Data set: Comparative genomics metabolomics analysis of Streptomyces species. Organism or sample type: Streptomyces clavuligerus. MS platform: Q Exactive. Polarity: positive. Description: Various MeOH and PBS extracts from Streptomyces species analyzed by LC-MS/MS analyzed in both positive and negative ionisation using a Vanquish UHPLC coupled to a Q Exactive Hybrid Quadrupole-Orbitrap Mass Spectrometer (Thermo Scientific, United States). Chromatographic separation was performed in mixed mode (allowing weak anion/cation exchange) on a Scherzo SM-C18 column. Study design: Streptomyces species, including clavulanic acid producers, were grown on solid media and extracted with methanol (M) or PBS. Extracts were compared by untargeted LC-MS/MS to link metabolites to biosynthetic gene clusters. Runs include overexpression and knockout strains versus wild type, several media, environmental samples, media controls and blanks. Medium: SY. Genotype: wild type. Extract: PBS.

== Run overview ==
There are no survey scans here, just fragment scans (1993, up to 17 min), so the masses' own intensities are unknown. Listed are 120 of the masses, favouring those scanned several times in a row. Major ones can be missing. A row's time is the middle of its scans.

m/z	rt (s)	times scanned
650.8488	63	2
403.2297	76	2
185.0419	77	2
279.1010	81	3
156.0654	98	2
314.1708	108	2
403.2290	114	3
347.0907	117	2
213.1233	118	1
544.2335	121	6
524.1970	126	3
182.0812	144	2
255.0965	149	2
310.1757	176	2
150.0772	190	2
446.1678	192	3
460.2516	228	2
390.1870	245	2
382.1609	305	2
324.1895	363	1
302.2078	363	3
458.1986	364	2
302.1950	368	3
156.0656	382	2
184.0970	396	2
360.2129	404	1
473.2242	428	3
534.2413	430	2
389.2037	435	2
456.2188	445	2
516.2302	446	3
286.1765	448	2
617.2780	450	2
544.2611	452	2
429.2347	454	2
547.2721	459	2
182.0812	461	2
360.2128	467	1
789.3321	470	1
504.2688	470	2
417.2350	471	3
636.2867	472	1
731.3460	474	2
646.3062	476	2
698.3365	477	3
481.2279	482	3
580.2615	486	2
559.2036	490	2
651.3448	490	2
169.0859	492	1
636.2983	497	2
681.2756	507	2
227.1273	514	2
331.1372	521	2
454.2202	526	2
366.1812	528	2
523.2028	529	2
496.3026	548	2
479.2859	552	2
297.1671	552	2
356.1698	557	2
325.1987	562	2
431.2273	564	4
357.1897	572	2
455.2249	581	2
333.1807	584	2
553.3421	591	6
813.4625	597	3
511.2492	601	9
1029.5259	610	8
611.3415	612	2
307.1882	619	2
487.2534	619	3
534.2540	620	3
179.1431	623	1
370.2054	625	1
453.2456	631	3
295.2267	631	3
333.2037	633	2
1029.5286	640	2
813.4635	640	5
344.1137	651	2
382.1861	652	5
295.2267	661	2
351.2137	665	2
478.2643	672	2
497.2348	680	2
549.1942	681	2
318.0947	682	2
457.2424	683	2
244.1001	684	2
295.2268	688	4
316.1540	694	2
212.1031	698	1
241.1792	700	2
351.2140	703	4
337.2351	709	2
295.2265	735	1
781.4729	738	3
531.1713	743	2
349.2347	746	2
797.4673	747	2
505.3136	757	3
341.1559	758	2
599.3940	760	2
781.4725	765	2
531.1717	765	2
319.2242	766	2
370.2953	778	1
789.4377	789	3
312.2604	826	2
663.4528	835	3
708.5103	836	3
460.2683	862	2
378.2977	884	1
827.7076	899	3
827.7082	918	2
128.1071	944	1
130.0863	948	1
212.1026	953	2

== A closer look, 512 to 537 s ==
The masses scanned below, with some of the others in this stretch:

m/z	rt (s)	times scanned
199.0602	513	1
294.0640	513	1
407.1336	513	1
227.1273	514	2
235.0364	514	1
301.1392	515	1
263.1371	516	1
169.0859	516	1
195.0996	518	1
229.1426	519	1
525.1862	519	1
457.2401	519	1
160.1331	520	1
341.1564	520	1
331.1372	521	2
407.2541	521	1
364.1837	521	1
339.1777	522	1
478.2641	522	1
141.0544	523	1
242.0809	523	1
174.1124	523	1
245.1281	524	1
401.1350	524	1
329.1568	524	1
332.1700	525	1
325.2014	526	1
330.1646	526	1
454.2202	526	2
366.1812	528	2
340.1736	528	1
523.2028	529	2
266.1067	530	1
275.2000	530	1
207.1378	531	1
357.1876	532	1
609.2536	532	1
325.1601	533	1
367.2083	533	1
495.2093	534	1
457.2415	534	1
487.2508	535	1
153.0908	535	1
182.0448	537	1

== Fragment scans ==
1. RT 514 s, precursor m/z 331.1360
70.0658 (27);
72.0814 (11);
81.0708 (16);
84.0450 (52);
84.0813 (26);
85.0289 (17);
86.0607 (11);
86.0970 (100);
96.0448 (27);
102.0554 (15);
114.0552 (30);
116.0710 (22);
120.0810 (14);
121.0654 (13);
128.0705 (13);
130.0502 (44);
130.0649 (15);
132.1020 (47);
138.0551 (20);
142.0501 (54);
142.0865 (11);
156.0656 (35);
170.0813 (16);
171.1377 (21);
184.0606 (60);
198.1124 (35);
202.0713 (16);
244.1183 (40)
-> Low-mass fragments fit 170.0813 C8H12NO3+, 156.0656 C7H10NO3+, 142.0865 C7H12NO2+, 142.0501 C6H8NO3+, 138.0551 C7H8NO2+, 132.1020 C6H14NO2+, 130.0502 C5H8NO3+, 128.0705 C6H10NO2+, 121.0654 C8H9O+, 120.0810 C8H10N+, 116.0710 C5H10NO2+, 114.0552 C5H8NO2+, 102.0554 C4H8NO2+, 96.0448 C5H6NO+, 86.0970 C5H12N+, 86.0607 C4H8NO+, 85.0289 C4H5O2+, 84.0813 C5H10N+, 84.0450 C4H6NO+, 72.0814 C4H10N+, 70.0658 C4H8N+. Often a marker: 86.0970 (leucine or isoleucine immonium), 84.0813 (lysine or pipecolate immonium), 84.0450 (glutamate or glutamine fragment); isomers are possible.

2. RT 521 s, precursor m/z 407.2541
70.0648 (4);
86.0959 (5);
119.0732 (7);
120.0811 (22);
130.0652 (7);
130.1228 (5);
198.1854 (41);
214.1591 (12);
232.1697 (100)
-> Formula candidates: C22H35N2O5+, score 0.67. If right, neutral C22H34N2O5, [M+H]+. Assuming C22H35N2O5+: fragments: 232.1697 C15H22NO+, 214.1591 C15H20N+, 198.1854 C12H24NO+, 130.1228 C7H16NO+, 130.0652 C9H8N+, 120.0811 C8H10N+, 86.0959 C5H12N+, 70.0648 C4H8N+.

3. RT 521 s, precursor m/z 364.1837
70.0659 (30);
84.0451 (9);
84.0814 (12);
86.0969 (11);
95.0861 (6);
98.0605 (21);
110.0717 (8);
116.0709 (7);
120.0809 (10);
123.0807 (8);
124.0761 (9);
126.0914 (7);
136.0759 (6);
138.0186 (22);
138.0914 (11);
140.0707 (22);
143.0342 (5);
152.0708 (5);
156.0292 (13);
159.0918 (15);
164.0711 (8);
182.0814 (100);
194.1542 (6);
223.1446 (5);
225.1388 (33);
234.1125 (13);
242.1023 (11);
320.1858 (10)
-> Low-mass fragments fit 159.0918 C10H11N2+, 152.0708 C8H10NO2+, 143.0342 C6H7O4+, 140.0707 C7H10NO2+, 138.0914 C8H12NO+, 136.0759 C8H10NO+, 126.0914 C7H12NO+, 124.0761 C7H10NO+, 123.0807 C8H11O+, 120.0809 C8H10N+, 116.0709 C5H10NO2+, 110.0717 C5H8N3+, 98.0605 C5H8NO+, 95.0861 C7H11+, 86.0969 C5H12N+, 84.0814 C5H10N+. Often a marker: 159.0918 (tryptophan immonium); isomers are possible.

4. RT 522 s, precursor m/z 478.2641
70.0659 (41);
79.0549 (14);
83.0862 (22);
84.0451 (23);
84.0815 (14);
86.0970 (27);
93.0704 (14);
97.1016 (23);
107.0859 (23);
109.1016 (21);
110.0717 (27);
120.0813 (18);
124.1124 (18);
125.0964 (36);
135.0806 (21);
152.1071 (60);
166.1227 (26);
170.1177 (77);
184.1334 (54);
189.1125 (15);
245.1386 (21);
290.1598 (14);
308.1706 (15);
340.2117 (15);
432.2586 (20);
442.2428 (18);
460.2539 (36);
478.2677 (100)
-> C22H40NO10+ fits the precursor's mass; [M+H]+ of C22H39NO10. Structure not assigned.
Peak assignments: 70.0659 C4H8N+ | 79.0549 C6H7+ | 83.0862 C6H11+ | 84.0451 C4H6NO+ | 84.0815 C5H10N+ | 86.0970 C5H12N+ | 93.0704 C7H9+ | 97.1016 C7H13+ | 107.0859 C8H11+ | 109.1016 C8H13+ | 120.0813 C8H10N+ | 124.1124 C8H14N+ | 125.0964 C8H13O+ | 135.0806 C9H11O+ | 152.1071 C9H14NO+ | 166.1227 C10H16NO+ | 170.1177 C9H16NO2+ | 184.1334 C10H18NO2+ | 189.1125 C9H17O4+ | 245.1386 C12H21O5+ | 290.1598 C13H24NO6+ (C9H16O4 lost) | 308.1706 C13H26NO7+ (C9H14O3 lost) | 340.2117 C18H30NO5+ (C4H10O5 lost) | 460.2539 C22H38NO9+ (H2O lost) | 478.2677 C22H40NO10+ precursor

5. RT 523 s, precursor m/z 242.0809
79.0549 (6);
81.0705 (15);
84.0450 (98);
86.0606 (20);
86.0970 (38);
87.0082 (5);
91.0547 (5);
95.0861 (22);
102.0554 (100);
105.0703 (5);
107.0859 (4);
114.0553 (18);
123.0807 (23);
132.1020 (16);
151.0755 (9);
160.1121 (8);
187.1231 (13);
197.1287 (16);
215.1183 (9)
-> Ion formula probably C14H12NO3+. Another ion of the same compound would help confirm this.

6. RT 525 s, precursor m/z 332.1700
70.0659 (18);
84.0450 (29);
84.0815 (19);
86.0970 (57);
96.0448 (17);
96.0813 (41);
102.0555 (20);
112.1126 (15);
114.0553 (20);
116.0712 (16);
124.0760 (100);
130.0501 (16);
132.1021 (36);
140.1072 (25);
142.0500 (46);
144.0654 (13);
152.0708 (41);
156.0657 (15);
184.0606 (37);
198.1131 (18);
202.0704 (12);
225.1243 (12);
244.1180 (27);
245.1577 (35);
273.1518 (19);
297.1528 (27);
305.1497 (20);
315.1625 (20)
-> Ion formula probably C15H26NO7+. Estimated probability 0.57.
Peak assignments: 70.0659 C4H8N+ | 84.0450 C4H6NO+ | 84.0815 C5H10N+ | 86.0970 C5H12N+ | 96.0448 C5H6NO+ | 96.0813 C6H10N+ | 102.0555 C4H8NO2+ | 112.1126 C7H14N+ | 114.0553 C5H8NO2+ | 116.0712 C5H10NO2+ | 124.0760 C7H10NO+ | 130.0501 C5H8NO3+ | 132.1021 C6H14NO2+ | 140.1072 C8H14NO+ (C7H12O6 lost) | 142.0500 C6H8NO3+ (C9H18O4 lost) | 144.0654 C6H10NO3+ (C9H16O4 lost) | 152.0708 C8H10NO2+ (C7H16O5 lost) | 156.0657 C7H10NO3+ (C8H16O4 lost) | 184.0606 C8H10NO4+ (C7H16O3 lost) | 198.1131 C10H16NO3+ (C5H10O4 lost) | 244.1180 C11H18NO5+ (C4H8O2 lost)

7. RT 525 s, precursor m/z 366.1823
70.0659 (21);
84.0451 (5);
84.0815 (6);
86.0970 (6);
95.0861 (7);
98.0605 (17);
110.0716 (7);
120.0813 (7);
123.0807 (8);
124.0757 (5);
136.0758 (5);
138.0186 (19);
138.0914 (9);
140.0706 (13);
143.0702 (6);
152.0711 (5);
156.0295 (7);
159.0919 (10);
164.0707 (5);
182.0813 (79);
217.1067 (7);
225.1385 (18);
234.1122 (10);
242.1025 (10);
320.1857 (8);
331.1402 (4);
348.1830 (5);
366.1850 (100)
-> Low-mass fragments fit 159.0919 C10H11N2+, 156.0295 C6H6NO4+, 152.0711 C8H10NO2+, 143.0702 C7H11O3+, 140.0706 C7H10NO2+, 138.0914 C8H12NO+, 136.0758 C8H10NO+, 124.0757 C7H10NO+, 123.0807 C8H11O+, 120.0813 C8H10N+, 110.0716 C5H8N3+, 98.0605 C5H8NO+, 95.0861 C7H11+, 86.0970 C5H12N+, 84.0815 C5H10N+, 84.0451 C4H6NO+.

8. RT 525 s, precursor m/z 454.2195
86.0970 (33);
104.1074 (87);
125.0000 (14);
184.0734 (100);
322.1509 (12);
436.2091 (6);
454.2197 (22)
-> A weak lead: LPC 11:2;O2, C19H36NO9P, [M+H]+. Estimated probability 0.74.
Peak assignments: 86.0970 C5H12N+ | 104.1074 C5H14NO+ | 125.0000 C2H6O4P+ | 184.0734 C5H15NO4P+ | 436.2091 C19H35NO8P+ (H2O lost) | 454.2197 C19H37NO9P+ precursor

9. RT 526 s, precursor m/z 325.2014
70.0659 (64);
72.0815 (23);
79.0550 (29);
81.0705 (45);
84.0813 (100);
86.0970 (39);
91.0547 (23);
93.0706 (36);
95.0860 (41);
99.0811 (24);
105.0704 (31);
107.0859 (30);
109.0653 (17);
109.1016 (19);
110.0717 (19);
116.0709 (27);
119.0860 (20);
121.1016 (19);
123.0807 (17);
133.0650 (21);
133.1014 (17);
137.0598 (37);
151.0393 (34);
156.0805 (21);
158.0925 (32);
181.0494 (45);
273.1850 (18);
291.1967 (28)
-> Low-mass fragments fit 133.1014 C10H13+, 123.0807 C8H11O+, 121.1016 C9H13+, 119.0860 C9H11+, 116.0709 C5H10NO2+, 110.0717 C5H8N3+, 109.1016 C8H13+, 109.0653 C7H9O+, 107.0859 C8H11+, 105.0704 C8H9+, 99.0811 C6H11O+, 95.0860 C7H11+, 91.0547 C7H7+, 86.0970 C5H12N+, 84.0813 C5H10N+, 81.0705 C6H9+. Often a marker: 110.0717 (histidine immonium), 91.0547 (benzyl or tropylium), 86.0970 (leucine or isoleucine immonium); isomers are possible.

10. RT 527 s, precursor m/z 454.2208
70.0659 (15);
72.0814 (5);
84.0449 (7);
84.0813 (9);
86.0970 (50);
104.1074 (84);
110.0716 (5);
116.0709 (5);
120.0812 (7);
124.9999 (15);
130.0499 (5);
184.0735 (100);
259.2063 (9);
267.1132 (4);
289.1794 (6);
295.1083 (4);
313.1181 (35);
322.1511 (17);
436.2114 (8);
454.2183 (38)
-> A weak lead: LPC 11:2;O2, C19H36NO9P, [M+H]+. Estimated probability 0.70.
Peak assignments: 70.0659 C4H8N+ | 72.0814 C4H10N+ | 84.0449 C4H6NO+ | 84.0813 C5H10N+ | 86.0970 C5H12N+ | 104.1074 C5H14NO+ | 116.0709 C5H10NO2+ | 120.0812 C8H10N+ | 124.9999 C2H6O4P+ | 130.0499 C5H8NO3+ | 184.0735 C5H15NO4P+ | 259.2063 C18H27O+ | 436.2114 C19H35NO8P+ (H2O lost) | 454.2183 C19H37NO9P+ precursor

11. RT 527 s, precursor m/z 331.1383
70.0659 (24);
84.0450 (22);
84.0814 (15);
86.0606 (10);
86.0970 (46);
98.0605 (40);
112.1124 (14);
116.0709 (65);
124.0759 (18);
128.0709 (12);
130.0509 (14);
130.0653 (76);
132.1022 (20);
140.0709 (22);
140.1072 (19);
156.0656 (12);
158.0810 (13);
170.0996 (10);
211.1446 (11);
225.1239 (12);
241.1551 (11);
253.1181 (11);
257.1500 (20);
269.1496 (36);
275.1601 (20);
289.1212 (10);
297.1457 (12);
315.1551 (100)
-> Low-mass fragments fit 158.0810 C7H12NO3+, 156.0656 C7H10NO3+, 140.1072 C8H14NO+, 140.0709 C7H10NO2+, 132.1022 C6H14NO2+, 130.0653 C9H8N+, 128.0709 C6H10NO2+, 124.0759 C7H10NO+, 116.0709 C5H10NO2+, 112.1124 C7H14N+, 98.0605 C5H8NO+, 86.0970 C5H12N+, 86.0606 C4H8NO+, 84.0814 C5H10N+, 84.0450 C4H6NO+. Often a marker: 130.0653 (indole methylene), 86.0970 (leucine or isoleucine immonium), 84.0450 (glutamate or glutamine fragment); isomers are possible.

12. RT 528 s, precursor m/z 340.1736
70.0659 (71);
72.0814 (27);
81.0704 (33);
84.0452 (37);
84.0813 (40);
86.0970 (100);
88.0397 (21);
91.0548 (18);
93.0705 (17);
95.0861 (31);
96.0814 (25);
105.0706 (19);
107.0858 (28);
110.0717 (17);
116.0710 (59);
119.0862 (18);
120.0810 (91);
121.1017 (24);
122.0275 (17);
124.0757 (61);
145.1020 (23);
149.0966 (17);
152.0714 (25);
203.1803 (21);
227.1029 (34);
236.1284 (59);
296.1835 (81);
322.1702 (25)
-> Precursor loses CO2 to 296.1835. Low-mass fragments fit 149.0966 C10H13O+, 145.1020 C11H13+, 124.0757 C7H10NO+, 121.1017 C9H13+, 120.0810 C8H10N+, 119.0862 C9H11+, 116.0710 C5H10NO2+, 110.0717 C5H8N3+, 107.0858 C8H11+, 105.0706 C8H9+, 96.0814 C6H10N+, 95.0861 C7H11+, 93.0705 C7H9+, 91.0548 C7H7+, 88.0397 C3H6NO2+, 86.0970 C5H12N+, 84.0813 C5H10N+, 81.0704 C6H9+, 72.0814 C4H10N+. Often a marker: 120.0810 (phenylalanine immonium), 110.0717 (histidine immonium), 91.0548 (benzyl or tropylium); isomers are possible.

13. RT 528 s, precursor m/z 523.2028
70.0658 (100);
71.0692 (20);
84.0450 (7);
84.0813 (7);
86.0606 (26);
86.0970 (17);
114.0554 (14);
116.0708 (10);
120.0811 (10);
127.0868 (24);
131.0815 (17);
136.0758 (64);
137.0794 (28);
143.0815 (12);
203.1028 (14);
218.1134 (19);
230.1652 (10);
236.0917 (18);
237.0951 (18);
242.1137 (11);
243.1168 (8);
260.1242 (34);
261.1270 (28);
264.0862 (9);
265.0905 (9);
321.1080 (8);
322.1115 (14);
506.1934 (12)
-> C23H31N4O10+; most likely C23H30N4O10 as [M+H]+. No structure assigned. Estimated probability 0.88.
Peak assignments: 70.0658 C4H8N+ | 84.0450 C4H6NO+ | 84.0813 C5H10N+ | 86.0606 C4H8NO+ | 86.0970 C5H12N+ | 114.0554 C5H8NO2+ | 116.0708 C5H10NO2+ | 120.0811 C8H10N+ | 127.0868 C6H11N2O+ | 131.0815 C5H11N2O2+ | 136.0758 C8H10NO+ | 143.0815 C6H11N2O2+ | 203.1028 C8H15N2O4+ | 218.1134 C8H16N3O4+ | 230.1652 C14H20N3+ | 236.0917 C12H14NO4+ | 242.1137 C10H16N3O4+ | 243.1168 C19H15+ | 260.1242 C10H18N3O5+ | 261.1270 C17H15N3+• | 321.1080 C15H17N2O6+
Ranked candidates for C23H30N4O10 [M+H]+: 18% O=C(O)CCC(=O)NC(Cc1ccc(O)cc1)C(=O)NCC(=O)N1CCCC1C(=O)NC(CO)C(=O)O (in silico) | 82% none of these

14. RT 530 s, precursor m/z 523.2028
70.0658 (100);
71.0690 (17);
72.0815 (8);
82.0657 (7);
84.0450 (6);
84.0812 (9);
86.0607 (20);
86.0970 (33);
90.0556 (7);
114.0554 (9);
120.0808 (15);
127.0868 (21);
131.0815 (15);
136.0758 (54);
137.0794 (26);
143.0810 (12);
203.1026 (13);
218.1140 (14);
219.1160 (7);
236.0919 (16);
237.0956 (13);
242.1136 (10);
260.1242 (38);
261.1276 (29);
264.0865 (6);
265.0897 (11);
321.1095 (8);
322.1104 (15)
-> C23H31N4O10+; most likely C23H30N4O10 as [M+H]+. No structure assigned. Estimated probability 0.88.
Peak assignments: 70.0658 C4H8N+ | 72.0815 C4H10N+ | 82.0657 C5H8N+ | 84.0450 C4H6NO+ | 84.0812 C5H10N+ | 86.0607 C4H8NO+ | 86.0970 C5H12N+ | 90.0556 C3H8NO2+ | 114.0554 C5H8NO2+ | 120.0808 C8H10N+ | 127.0868 C6H11N2O+ | 131.0815 C5H11N2O2+ | 136.0758 C8H10NO+ | 143.0810 C6H11N2O2+ | 203.1026 C8H15N2O4+ | 218.1140 C8H16N3O4+ | 236.0919 C12H14NO4+ | 242.1136 C10H16N3O4+ | 260.1242 C10H18N3O5+ | 261.1276 C19H17O+ | 264.0865 C13H14NO5+ | 265.0897 C20H11N+• | 321.1095 C15H17N2O6+
Ranked candidates for C23H30N4O10 [M+H]+: 18% O=C(O)CCC(=O)NC(Cc1ccc(O)cc1)C(=O)NCC(=O)N1CCCC1C(=O)NC(CO)C(=O)O (in silico) | 82% none of these

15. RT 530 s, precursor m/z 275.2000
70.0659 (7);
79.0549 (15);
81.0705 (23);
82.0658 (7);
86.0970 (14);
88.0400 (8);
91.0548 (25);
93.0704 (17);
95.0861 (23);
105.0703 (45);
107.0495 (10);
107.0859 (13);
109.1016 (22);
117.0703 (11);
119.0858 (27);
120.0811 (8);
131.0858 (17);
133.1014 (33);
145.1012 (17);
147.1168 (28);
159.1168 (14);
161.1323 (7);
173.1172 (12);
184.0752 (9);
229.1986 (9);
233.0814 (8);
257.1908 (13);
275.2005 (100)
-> Precursor loses H2O to 257.1908. Low-mass fragments fit 161.1323 C12H17+, 159.1168 C12H15+, 147.1168 C11H15+, 145.1012 C11H13+, 133.1014 C10H13+, 131.0858 C10H11+, 119.0858 C9H11+, 117.0703 C9H9+, 109.1016 C8H13+, 107.0859 C8H11+, 107.0495 C7H7O+, 105.0703 C8H9+, 95.0861 C7H11+, 93.0704 C7H9+, 91.0548 C7H7+, 86.0970 C5H12N+, 82.0658 C5H8N+, 81.0705 C6H9+, 79.0549 C6H7+. Often a marker: 91.0548 (benzyl or tropylium); isomers are possible.

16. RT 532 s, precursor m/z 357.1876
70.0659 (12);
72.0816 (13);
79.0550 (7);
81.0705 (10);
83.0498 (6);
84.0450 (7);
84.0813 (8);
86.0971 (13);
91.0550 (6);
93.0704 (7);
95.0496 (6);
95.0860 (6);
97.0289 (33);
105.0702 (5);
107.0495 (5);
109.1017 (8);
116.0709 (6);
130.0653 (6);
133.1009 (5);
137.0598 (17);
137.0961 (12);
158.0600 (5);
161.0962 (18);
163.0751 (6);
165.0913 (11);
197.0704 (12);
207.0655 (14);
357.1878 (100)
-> Low-mass fragments fit 165.0913 C10H13O2+, 161.0962 C11H13O+, 137.0961 C9H13O+, 130.0653 C9H8N+, 116.0709 C5H10NO2+, 109.1017 C8H13+, 107.0495 C7H7O+, 105.0702 C8H9+, 97.0289 C5H5O2+, 95.0860 C7H11+, 95.0496 C6H7O+, 93.0704 C7H9+, 86.0971 C5H12N+, 84.0813 C5H10N+, 84.0450 C4H6NO+, 83.0498 C5H7O+, 81.0705 C6H9+. Often a marker: 130.0653 (indole methylene), 86.0971 (leucine or isoleucine immonium), 84.0813 (lysine or pipecolate immonium); isomers are possible.

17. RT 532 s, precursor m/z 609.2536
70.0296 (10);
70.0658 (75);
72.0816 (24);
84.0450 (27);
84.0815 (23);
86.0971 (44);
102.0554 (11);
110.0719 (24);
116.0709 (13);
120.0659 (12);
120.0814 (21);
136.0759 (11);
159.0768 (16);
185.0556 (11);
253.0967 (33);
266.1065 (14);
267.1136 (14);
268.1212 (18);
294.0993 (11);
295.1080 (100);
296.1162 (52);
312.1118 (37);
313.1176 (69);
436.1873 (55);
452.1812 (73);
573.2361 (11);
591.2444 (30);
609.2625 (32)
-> Precursor loses H2O to 591.2444. Low-mass fragments fit 159.0768 C6H11N2O3+, 136.0759 C8H10NO+, 120.0814 C8H10N+, 120.0659 C4H10NO3+, 116.0709 C5H10NO2+, 110.0719 C5H8N3+, 102.0554 C4H8NO2+, 86.0971 C5H12N+, 84.0815 C5H10N+, 84.0450 C4H6NO+. Often a marker: 120.0814 (phenylalanine immonium), 110.0719 (histidine immonium), 86.0971 (leucine or isoleucine immonium); isomers are possible.

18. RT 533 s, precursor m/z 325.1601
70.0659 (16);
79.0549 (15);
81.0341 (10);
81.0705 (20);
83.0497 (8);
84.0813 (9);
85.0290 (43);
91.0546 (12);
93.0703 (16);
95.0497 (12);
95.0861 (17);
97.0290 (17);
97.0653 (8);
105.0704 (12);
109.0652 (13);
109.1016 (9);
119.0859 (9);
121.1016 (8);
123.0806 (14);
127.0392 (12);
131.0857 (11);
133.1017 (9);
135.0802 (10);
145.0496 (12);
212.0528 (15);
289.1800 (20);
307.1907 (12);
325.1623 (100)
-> Low-mass fragments fit 145.0496 C6H9O4+, 133.1017 C10H13+, 131.0857 C10H11+, 127.0392 C6H7O3+, 123.0806 C8H11O+, 121.1016 C9H13+, 119.0859 C9H11+, 109.1016 C8H13+, 109.0652 C7H9O+, 105.0704 C8H9+, 97.0653 C6H9O+, 97.0290 C5H5O2+, 95.0861 C7H11+, 95.0497 C6H7O+, 93.0703 C7H9+, 91.0546 C7H7+, 85.0290 C4H5O2+, 84.0813 C5H10N+, 83.0497 C5H7O+, 81.0705 C6H9+, 81.0341 C5H5O+. Often a marker: 91.0546 (benzyl or tropylium), 84.0813 (lysine or pipecolate immonium); isomers are possible.

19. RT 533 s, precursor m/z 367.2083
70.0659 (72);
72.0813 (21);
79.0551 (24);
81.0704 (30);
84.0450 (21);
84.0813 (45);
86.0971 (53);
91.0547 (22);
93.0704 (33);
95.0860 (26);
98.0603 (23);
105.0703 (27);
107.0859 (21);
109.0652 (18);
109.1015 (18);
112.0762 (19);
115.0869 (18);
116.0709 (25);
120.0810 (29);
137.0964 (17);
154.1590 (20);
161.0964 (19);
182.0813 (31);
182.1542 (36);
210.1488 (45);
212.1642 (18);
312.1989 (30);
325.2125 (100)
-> Low-mass fragments fit 154.1590 C10H20N+, 137.0964 C9H13O+, 120.0810 C8H10N+, 116.0709 C5H10NO2+, 115.0869 C5H11N2O+, 112.0762 C6H10NO+, 109.1015 C8H13+, 109.0652 C7H9O+, 107.0859 C8H11+, 105.0703 C8H9+, 98.0603 C5H8NO+, 95.0860 C7H11+, 93.0704 C7H9+, 91.0547 C7H7+, 86.0971 C5H12N+, 84.0813 C5H10N+, 84.0450 C4H6NO+, 81.0704 C6H9+, 72.0813 C4H10N+. Often a marker: 120.0810 (phenylalanine immonium), 91.0547 (benzyl or tropylium), 86.0971 (leucine or isoleucine immonium); isomers are possible.

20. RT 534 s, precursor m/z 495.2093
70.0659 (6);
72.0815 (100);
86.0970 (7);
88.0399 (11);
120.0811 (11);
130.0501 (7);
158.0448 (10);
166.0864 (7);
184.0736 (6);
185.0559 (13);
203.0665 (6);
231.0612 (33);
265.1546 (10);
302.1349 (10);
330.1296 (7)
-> C22H31N4O9+; most likely C22H30N4O9 as [M+H]+. No structure assigned. A better scan would help confirm this. Estimated probability 0.81.
Peak assignments: 70.0659 C4H8N+ | 72.0815 C4H10N+ | 86.0970 C5H12N+ | 88.0399 C3H6NO2+ | 120.0811 C8H10N+ | 130.0501 C5H8NO3+ | 158.0448 C6H8NO4+ | 166.0864 C9H12NO2+ | 185.0559 C7H9N2O4+ | 203.0665 C7H11N2O5+ | 231.0612 C8H11N2O6+ | 265.1546 C14H21N2O3+ | 302.1349 C12H20N3O6+ (C10H11NO3 lost) | 330.1296 C13H20N3O7+ (C9H11NO2 lost)

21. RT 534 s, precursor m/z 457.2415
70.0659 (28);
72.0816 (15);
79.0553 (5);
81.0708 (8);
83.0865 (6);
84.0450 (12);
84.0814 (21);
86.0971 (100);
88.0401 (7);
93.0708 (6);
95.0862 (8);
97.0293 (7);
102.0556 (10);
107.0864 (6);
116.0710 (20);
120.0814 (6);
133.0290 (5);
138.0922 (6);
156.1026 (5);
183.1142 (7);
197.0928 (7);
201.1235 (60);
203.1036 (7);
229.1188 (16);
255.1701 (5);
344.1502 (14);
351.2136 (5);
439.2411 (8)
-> Low-mass fragments fit 138.0922 C8H12NO+, 120.0814 C8H10N+, 116.0710 C5H10NO2+, 102.0556 C4H8NO2+, 95.0862 C7H11+, 86.0971 C5H12N+, 84.0814 C5H10N+, 84.0450 C4H6NO+. Often a marker: 86.0971 (leucine or isoleucine immonium), 84.0814 (lysine or pipecolate immonium); isomers are possible.

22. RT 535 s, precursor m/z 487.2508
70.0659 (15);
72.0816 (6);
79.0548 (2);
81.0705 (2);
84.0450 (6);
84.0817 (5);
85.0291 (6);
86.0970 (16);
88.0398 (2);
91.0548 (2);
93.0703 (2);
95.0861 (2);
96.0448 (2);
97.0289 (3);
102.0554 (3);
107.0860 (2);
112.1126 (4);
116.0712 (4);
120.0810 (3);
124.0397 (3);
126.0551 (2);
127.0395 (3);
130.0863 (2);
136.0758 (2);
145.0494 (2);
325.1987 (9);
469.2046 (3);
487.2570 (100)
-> Precursor loses C6H10O5 to 325.1987. Low-mass fragments fit 136.0758 C8H10NO+, 130.0863 C6H12NO2+, 127.0395 C6H7O3+, 126.0551 C6H8NO2+, 124.0397 C6H6NO2+, 120.0810 C8H10N+, 116.0712 C5H10NO2+, 112.1126 C7H14N+, 107.0860 C8H11+, 102.0554 C4H8NO2+, 97.0289 C5H5O2+, 96.0448 C5H6NO+, 95.0861 C7H11+, 93.0703 C7H9+, 91.0548 C7H7+, 88.0398 C3H6NO2+, 86.0970 C5H12N+, 84.0450 C4H6NO+, 81.0705 C6H9+, 79.0548 C6H7+. Often a marker: 120.0810 (phenylalanine immonium), 86.0970 (leucine or isoleucine immonium), 84.0450 (glutamate or glutamine fragment); isomers are possible.

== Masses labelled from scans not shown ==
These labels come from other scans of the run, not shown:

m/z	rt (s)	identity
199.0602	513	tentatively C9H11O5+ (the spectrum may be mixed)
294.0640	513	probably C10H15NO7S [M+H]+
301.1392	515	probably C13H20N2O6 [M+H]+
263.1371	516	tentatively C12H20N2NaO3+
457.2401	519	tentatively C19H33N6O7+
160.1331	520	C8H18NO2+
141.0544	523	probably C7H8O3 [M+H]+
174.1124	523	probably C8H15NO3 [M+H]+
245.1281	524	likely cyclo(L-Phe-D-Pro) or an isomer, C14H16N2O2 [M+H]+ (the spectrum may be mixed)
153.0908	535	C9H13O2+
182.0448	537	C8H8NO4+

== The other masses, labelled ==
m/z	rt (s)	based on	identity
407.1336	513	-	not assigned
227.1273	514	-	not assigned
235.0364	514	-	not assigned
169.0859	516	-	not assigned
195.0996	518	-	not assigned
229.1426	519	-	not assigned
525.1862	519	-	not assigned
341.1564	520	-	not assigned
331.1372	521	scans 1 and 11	not assigned
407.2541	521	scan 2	not assigned
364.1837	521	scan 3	not assigned
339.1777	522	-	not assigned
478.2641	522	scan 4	probably C22H39NO10 [M+H]+
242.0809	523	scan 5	tentatively C14H12NO3+
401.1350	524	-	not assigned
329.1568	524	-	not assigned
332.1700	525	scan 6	tentatively C15H26NO7+
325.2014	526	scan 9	not assigned
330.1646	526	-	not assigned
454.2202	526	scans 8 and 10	tentatively LPC 11:2;O2, C19H36NO9P [M+H]+
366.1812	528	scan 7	not assigned
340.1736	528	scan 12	not assigned
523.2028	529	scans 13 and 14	probably C23H30N4O10 [M+H]+
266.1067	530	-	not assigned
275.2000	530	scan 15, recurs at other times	not assigned (perhaps background, or a peak's tail)
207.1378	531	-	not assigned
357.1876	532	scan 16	not assigned
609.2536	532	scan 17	not assigned
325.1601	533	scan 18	not assigned
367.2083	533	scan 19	not assigned
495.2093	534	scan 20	probably C22H30N4O9 [M+H]+
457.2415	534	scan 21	not assigned
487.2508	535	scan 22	not assigned